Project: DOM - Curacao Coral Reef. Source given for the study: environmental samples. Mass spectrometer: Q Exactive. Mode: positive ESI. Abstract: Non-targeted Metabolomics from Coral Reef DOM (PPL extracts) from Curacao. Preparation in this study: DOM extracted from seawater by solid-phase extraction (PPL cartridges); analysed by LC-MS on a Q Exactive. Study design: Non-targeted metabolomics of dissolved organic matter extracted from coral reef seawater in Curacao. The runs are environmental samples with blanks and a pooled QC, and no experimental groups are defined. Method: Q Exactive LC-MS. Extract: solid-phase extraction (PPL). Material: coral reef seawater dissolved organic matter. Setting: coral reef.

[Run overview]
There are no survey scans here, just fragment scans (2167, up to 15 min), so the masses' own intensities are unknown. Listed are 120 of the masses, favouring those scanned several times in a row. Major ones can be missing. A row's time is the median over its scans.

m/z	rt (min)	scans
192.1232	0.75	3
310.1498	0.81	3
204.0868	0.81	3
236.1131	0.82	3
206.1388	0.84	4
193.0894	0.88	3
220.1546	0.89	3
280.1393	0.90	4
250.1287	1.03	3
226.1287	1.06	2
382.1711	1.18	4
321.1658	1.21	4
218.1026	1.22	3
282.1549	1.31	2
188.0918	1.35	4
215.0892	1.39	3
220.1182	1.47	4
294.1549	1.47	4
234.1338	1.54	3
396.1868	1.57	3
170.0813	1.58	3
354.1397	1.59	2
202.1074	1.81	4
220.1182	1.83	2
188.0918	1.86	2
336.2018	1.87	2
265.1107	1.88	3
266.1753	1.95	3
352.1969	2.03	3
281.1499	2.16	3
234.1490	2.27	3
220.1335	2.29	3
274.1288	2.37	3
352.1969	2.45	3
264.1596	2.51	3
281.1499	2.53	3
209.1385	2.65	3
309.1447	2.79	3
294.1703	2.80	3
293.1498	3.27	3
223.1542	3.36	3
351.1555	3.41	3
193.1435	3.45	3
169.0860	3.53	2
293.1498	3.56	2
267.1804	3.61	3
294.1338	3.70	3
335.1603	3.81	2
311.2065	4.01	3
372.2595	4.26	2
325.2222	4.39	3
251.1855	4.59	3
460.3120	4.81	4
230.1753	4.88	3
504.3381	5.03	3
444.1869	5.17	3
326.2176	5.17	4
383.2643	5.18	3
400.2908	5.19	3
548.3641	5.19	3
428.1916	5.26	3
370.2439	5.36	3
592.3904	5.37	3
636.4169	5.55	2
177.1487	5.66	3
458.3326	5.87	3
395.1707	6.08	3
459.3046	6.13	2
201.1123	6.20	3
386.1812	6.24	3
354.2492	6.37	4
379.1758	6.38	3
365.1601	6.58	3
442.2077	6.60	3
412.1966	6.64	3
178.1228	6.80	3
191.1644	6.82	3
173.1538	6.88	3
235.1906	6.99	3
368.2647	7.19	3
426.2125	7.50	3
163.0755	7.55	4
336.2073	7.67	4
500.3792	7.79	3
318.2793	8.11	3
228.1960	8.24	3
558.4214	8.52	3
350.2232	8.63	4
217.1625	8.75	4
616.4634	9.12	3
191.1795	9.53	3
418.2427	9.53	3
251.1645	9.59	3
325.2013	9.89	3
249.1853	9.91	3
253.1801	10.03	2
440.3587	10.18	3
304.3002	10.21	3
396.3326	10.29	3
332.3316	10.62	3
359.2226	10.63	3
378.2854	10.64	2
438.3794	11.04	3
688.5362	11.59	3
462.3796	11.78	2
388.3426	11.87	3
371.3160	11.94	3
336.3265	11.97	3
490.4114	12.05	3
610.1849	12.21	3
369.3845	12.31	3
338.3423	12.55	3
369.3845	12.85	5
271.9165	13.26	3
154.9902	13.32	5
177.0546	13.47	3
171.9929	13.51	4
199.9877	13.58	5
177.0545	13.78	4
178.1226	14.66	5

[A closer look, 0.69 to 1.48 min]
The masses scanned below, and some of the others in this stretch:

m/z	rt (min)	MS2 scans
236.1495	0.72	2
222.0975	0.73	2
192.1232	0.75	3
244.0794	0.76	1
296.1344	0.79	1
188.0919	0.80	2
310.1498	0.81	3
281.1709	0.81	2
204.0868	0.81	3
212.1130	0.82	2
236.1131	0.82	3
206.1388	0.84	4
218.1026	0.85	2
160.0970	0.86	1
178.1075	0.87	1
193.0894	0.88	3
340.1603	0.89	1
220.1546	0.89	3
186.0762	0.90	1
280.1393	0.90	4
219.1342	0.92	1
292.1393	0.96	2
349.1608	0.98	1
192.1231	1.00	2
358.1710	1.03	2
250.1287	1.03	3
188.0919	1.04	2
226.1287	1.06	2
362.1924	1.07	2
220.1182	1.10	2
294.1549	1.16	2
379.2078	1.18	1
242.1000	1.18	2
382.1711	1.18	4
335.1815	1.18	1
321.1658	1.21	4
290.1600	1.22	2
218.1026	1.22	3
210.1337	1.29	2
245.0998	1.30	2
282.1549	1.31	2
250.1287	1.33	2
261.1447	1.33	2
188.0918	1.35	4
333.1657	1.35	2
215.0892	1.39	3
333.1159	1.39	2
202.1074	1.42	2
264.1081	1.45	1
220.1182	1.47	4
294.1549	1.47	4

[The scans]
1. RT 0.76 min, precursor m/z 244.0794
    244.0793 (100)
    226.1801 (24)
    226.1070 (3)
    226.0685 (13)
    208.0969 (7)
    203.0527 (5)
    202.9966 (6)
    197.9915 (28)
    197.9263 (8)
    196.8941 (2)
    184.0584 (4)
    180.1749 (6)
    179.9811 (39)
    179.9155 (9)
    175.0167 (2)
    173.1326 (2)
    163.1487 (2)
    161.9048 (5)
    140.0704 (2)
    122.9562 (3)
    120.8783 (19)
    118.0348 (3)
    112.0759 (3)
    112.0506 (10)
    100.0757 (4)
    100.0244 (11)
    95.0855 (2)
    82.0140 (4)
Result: Losses from the precursor: H2O to 226.0685, C2H4O2 to 184.0584. Ion C8H15NNaO6+, likely [M+Na]+ of C8H15NO6; structure open.

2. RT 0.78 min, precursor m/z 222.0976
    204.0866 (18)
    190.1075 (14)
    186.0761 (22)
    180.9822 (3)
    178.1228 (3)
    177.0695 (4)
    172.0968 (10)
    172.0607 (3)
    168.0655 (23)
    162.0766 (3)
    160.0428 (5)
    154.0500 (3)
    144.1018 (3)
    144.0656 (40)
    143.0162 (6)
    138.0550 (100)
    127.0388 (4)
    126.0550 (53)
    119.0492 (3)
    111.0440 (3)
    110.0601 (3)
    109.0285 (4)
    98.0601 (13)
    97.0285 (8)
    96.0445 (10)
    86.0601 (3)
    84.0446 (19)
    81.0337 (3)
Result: Appears at about the same time as scan 1, and together they fit one molecule, C8H15NO6, as [M+Na]+ there and [M+H]+ here. Fragments: 144.0656 C6H10NO3+, 138.0550 C7H8NO2+, 126.0550 C6H8NO2+. [M+H]+, C8H15NO6, CC(=O)NC1C(O)OC(CO)C(O)C1O, N-acetylglucosamine [level 2] The isomer N-Acetyl-D-Mannosamine (CC(O)=NC(C=O)C(O)C(O)C(O)CO) fits about as well. Class: Organic oxygen compounds / Organooxygen compounds.

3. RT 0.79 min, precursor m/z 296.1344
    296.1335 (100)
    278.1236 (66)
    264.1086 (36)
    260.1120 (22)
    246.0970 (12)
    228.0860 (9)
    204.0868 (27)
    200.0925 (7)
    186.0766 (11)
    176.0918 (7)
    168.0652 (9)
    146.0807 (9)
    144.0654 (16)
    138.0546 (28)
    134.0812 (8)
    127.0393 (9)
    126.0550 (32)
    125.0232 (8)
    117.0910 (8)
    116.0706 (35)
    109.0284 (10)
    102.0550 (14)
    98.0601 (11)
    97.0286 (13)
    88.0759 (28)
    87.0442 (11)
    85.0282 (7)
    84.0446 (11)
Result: Losses from the precursor: H2O to 278.1236, CH4O to 264.1086, 2 H2O to 260.1120, C6H12O6 to 116.0706. Ion C11H22NO8+, likely [M+H]+ of C11H21NO8; structure open. This scan alone may not settle the call. (p = 0.81)

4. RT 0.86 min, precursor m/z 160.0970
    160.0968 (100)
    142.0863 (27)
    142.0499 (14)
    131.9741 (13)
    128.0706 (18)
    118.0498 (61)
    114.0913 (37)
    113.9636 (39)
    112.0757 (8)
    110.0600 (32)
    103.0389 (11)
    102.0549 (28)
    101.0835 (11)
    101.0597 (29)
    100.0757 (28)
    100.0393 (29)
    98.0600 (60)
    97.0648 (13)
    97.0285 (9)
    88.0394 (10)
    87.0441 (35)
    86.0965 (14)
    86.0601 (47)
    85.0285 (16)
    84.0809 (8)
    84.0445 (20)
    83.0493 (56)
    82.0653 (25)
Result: Fragments: 118.0498 C4H8NO3+, 98.0600 C5H8NO+. The ion is C7H14NO3+. May be an in-source fragment. (p = 0.99)

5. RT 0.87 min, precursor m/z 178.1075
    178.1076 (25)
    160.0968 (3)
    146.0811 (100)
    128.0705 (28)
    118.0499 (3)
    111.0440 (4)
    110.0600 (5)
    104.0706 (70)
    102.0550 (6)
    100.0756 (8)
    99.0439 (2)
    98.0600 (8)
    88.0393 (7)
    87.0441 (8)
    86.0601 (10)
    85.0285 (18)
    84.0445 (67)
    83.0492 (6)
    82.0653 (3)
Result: Assigned ions: 146.0811 C6H12NO3+, 104.0706 C4H10NO2+, 84.0445 C4H6NO+. Ion C7H16NO4+, likely [M+H]+ of C7H15NO4; structure open. (p = 0.94) Class: Organooxygen compounds.

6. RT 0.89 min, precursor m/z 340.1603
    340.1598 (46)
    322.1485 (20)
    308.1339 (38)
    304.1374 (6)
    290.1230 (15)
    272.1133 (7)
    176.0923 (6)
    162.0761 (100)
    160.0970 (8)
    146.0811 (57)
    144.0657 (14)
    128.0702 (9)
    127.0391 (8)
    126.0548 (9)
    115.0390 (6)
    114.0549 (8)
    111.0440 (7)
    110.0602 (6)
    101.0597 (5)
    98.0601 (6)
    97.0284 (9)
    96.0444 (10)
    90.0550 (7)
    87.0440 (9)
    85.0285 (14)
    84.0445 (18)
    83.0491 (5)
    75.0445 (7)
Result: Peaks explained: 162.0761 C6H12NO4+, 146.0811 C6H12NO3+. The ion is C13H26NO9+. (p = 0.99)

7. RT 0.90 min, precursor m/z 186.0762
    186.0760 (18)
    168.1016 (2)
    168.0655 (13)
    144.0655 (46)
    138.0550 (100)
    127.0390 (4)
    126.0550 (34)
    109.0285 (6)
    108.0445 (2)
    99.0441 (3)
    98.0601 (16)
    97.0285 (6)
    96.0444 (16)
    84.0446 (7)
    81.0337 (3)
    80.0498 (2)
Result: The ion is C8H12NO4+. (p = 1.00) Class: Organooxygen compounds. May be an in-source fragment.

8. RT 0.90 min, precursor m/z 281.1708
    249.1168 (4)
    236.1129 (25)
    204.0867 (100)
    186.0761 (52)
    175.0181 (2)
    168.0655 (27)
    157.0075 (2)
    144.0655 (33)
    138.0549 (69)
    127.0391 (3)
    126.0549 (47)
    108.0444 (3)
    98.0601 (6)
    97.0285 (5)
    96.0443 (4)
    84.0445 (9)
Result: Ion C11H25N2O6+, likely [M+NH4]+ of C11H21NO6; structure open. (p = 0.93). Class: Organooxygen compounds.
Structure candidates for C11H21NO6 [M+NH4]+, most likely first:
CC(=O)NC1C(OC(C)C)OC(CO)C(O)C1O (41%)
CCCOC1OC(CO)C(O)C(O)C1NC(C)=O (26%)
something else (33%)

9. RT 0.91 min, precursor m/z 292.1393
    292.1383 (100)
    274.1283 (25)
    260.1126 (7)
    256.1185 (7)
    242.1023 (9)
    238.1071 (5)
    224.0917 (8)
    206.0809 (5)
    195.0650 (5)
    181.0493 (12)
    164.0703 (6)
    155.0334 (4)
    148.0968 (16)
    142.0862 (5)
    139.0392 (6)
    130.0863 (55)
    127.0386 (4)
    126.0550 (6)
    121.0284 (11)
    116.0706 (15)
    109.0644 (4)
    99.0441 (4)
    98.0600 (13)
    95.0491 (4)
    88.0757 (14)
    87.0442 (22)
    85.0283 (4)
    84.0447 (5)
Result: Assigned product ions: 274.1283 C12H20NO6+, 130.0863 C6H12NO2+, 87.0442 C4H7O2+. The ion is C12H22NO7+. (p = 0.99)

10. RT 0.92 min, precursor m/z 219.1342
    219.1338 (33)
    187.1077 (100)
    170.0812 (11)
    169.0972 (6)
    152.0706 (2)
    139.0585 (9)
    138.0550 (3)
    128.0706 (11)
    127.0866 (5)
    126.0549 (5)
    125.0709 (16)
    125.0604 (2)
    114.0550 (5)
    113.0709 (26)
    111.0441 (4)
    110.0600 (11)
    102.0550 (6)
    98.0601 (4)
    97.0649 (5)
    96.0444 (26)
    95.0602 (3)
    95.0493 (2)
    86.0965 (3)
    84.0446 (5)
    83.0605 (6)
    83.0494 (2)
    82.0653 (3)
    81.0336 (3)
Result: The ion is C9H19N2O4+. (p = 1.00)

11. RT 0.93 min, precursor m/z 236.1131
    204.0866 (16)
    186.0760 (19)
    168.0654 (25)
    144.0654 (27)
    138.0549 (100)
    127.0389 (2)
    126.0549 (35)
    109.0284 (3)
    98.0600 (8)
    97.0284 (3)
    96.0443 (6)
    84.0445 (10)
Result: Assigned ions: 168.0654 C8H10NO3+, 144.0654 C6H10NO3+, 138.0549 C7H8NO2+, 126.0549 C6H8NO2+. Putatively Methyl 2-acetamido-2-deoxy-beta-D-glucopyranoside (C9H17NO6, [M+H]+): COC1OC(CO)C(O)C(O)C1NC(C)=O. Compound class: Organic oxygen compounds / Organooxygen compounds.

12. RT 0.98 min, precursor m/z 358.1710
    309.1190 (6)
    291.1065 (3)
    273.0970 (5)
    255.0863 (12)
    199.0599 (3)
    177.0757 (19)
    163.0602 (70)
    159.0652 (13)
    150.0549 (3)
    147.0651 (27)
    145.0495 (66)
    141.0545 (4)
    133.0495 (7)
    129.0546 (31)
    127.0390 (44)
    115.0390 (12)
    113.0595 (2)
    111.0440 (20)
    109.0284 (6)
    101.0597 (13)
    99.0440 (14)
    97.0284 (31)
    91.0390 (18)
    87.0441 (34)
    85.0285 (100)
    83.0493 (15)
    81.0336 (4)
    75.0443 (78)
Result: Ion C13H28NO10+, likely [M+NH4]+ of C13H24O10; structure open. (p = 1.00) Class: Organooxygen compounds.

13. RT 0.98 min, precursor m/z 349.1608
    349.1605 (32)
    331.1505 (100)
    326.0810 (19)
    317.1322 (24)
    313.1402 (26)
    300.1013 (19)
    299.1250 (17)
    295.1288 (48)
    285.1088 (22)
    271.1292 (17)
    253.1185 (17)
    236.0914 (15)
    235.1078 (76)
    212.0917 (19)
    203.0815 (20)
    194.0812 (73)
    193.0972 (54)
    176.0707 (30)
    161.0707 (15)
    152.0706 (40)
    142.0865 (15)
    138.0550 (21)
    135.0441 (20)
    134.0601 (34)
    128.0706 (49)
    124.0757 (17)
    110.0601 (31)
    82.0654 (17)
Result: Fragment formulas: 331.1505 C14H23N2O7+, 235.1078 C12H15N2O3+, 128.0706 C6H10NO2+. Ion C14H25N2O8+, likely [M+H]+ of C14H24N2O8; structure open. (p = 0.89)

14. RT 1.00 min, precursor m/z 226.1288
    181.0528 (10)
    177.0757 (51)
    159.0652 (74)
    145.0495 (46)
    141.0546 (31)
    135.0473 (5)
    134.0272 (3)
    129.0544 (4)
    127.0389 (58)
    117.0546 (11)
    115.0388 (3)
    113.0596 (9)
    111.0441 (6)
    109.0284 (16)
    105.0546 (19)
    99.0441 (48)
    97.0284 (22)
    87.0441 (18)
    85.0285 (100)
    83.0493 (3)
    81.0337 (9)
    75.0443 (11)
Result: Ion C8H20NO6+, likely [M+NH4]+ of C8H16O6; structure open. (p = 1.00) Class: Organooxygen compounds.

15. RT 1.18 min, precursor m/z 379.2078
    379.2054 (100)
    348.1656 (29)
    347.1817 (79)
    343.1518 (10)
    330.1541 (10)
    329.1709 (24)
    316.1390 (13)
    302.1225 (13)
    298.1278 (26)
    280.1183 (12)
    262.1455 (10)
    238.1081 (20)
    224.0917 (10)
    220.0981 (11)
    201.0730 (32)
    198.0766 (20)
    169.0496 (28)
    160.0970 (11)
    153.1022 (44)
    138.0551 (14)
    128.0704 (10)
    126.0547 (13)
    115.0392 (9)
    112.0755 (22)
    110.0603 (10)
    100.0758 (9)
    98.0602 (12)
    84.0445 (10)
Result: The ion is C16H31N2O8+. Another ion of the same compound would help confirm this. (p = 0.93)

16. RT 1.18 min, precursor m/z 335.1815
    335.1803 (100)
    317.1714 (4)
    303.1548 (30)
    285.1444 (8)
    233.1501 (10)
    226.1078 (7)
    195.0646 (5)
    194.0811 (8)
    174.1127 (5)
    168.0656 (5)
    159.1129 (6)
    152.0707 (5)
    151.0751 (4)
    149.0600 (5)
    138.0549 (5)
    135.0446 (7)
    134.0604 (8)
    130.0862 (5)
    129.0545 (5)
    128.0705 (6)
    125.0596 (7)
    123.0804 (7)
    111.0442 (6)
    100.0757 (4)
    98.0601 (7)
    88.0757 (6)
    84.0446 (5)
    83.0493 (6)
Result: Tentative composition C14H27N2O7+. Another ion of the same compound would help confirm this. (p = 0.65)

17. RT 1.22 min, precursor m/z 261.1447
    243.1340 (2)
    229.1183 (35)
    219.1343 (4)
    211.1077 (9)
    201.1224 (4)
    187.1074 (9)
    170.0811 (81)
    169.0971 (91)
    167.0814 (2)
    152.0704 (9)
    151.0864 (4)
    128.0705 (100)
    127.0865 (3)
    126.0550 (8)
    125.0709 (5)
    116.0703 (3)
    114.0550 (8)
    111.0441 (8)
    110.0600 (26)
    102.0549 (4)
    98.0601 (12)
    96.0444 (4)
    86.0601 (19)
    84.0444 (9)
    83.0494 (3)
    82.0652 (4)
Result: Peaks explained: 229.1183 C10H17N2O4+, 170.0811 C8H12NO3+, 169.0971 C8H13N2O2+, 128.0705 C6H10NO2+. Ion C11H21N2O5+, likely [M+H]+ of C11H20N2O5; structure open. (p = 0.98)

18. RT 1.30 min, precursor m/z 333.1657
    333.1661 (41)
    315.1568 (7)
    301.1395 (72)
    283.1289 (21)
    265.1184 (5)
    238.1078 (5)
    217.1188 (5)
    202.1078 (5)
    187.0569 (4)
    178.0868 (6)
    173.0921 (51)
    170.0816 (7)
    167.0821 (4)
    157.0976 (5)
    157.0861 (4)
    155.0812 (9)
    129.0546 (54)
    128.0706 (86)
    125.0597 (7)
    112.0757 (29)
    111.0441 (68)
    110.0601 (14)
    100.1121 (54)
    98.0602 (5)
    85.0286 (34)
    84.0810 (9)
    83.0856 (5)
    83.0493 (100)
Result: Ion C14H25N2O7+, likely [M+H]+ of C14H24N2O7; structure open. (p = 0.75)

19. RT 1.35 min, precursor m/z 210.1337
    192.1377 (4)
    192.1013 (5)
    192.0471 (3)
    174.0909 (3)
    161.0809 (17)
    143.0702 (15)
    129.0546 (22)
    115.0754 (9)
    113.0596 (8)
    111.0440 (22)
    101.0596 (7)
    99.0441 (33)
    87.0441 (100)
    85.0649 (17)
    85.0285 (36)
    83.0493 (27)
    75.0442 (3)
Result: Fragment formulas: 99.0441 C5H7O2+, 87.0441 C4H7O2+, 85.0285 C4H5O2+. Ion C8H20NO5+, likely [M+NH4]+ of C8H16O5; structure open. (p = 0.97) Class: Organooxygen compounds.

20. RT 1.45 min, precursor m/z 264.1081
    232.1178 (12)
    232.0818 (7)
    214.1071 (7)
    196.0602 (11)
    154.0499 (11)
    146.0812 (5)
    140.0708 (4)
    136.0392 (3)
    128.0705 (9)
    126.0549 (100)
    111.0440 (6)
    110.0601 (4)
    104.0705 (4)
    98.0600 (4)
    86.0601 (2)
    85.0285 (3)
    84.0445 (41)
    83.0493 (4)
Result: Fragment formulas: 196.0602 C9H10NO4+, 154.0499 C7H8NO3+, 126.0549 C6H8NO2+, 84.0445 C4H6NO+. Ion C10H18NO7+, likely [M+H]+ of C10H17NO7; structure open. (p = 0.90)

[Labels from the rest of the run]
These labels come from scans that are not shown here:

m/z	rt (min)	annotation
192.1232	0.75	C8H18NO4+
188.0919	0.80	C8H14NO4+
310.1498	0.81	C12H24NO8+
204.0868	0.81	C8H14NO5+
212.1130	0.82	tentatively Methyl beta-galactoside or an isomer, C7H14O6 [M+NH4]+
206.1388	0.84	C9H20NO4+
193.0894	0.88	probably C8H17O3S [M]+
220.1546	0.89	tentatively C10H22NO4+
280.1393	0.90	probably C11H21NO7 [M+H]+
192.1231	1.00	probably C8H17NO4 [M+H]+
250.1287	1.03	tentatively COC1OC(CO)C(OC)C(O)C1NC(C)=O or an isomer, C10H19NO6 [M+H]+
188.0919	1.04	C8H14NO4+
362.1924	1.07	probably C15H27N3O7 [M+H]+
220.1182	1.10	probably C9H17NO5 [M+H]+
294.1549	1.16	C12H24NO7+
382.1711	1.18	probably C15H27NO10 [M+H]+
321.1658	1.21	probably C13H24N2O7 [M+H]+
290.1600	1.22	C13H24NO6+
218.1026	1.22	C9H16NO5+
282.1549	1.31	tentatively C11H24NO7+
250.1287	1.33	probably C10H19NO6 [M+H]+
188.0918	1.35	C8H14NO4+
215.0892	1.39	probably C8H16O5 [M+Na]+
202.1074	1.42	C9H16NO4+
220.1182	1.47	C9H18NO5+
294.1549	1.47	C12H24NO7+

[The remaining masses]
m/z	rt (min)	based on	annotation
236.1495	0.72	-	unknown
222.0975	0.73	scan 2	putatively N-acetylglucosamine or an isomer, C8H15NO6 [M+H]+
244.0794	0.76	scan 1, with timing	probably [M+Na]+ of the molecule that gives 222.0975 (putatively N-acetylglucosamine or an isomer)
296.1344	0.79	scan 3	probably C11H21NO8 [M+H]+
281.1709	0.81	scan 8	probably C11H21NO6 [M+NH4]+
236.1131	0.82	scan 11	putatively Methyl 2-acetamido-2-deoxy-beta-D-glucopyranoside, C9H17NO6 [M+H]+
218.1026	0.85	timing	probably [M+H-H2O]+ of the molecule that gives 236.1131 (C9H17NO6)
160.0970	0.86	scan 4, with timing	probably [M+H-H2O]+ of the molecule that gives 178.1075 (C7H15NO4)
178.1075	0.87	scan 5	probably C7H15NO4 [M+H]+
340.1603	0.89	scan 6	C13H26NO9+
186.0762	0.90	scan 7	C8H12NO4+
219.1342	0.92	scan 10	C9H19N2O4+
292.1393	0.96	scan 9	C12H22NO7+
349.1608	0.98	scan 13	probably C14H24N2O8 [M+H]+
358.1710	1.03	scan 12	probably C13H24O10 [M+NH4]+
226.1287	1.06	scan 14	probably C8H16O6 [M+NH4]+
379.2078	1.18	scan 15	probably C16H31N2O8+
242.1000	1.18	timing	probably [M+Na]+ of the molecule that gives 220.1182 (C9H17NO5)
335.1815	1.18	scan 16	tentatively C14H27N2O7+
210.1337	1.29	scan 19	probably C8H16O5 [M+NH4]+
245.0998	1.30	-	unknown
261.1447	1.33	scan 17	probably C11H20N2O5 [M+H]+
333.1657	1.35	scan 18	probably C14H24N2O7 [M+H]+
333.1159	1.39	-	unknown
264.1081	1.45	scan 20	probably C10H17NO7 [M+H]+

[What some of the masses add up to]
- At 0.73 min, 2 masses probably come from one molecule, putatively N-acetylglucosamine or an isomer (C8H15NO6): 222.0975 [M+H]+ and 244.0794 [M+Na]+.
- At 0.82 min, 2 masses probably come from one molecule, putatively Methyl 2-acetamido-2-deoxy-beta-D-glucopyranoside (C9H17NO6): 236.1131 [M+H]+ and 218.1026 [M+H-H2O]+.
- At 0.87 min, 2 masses probably come from one molecule, C7H15NO4: 178.1075 [M+H]+ and 160.0970 [M+H-H2O]+.
- At 1.10 min, 2 masses probably come from one molecule, C9H17NO5: 220.1182 [M+H]+ and 242.1000 [M+Na]+.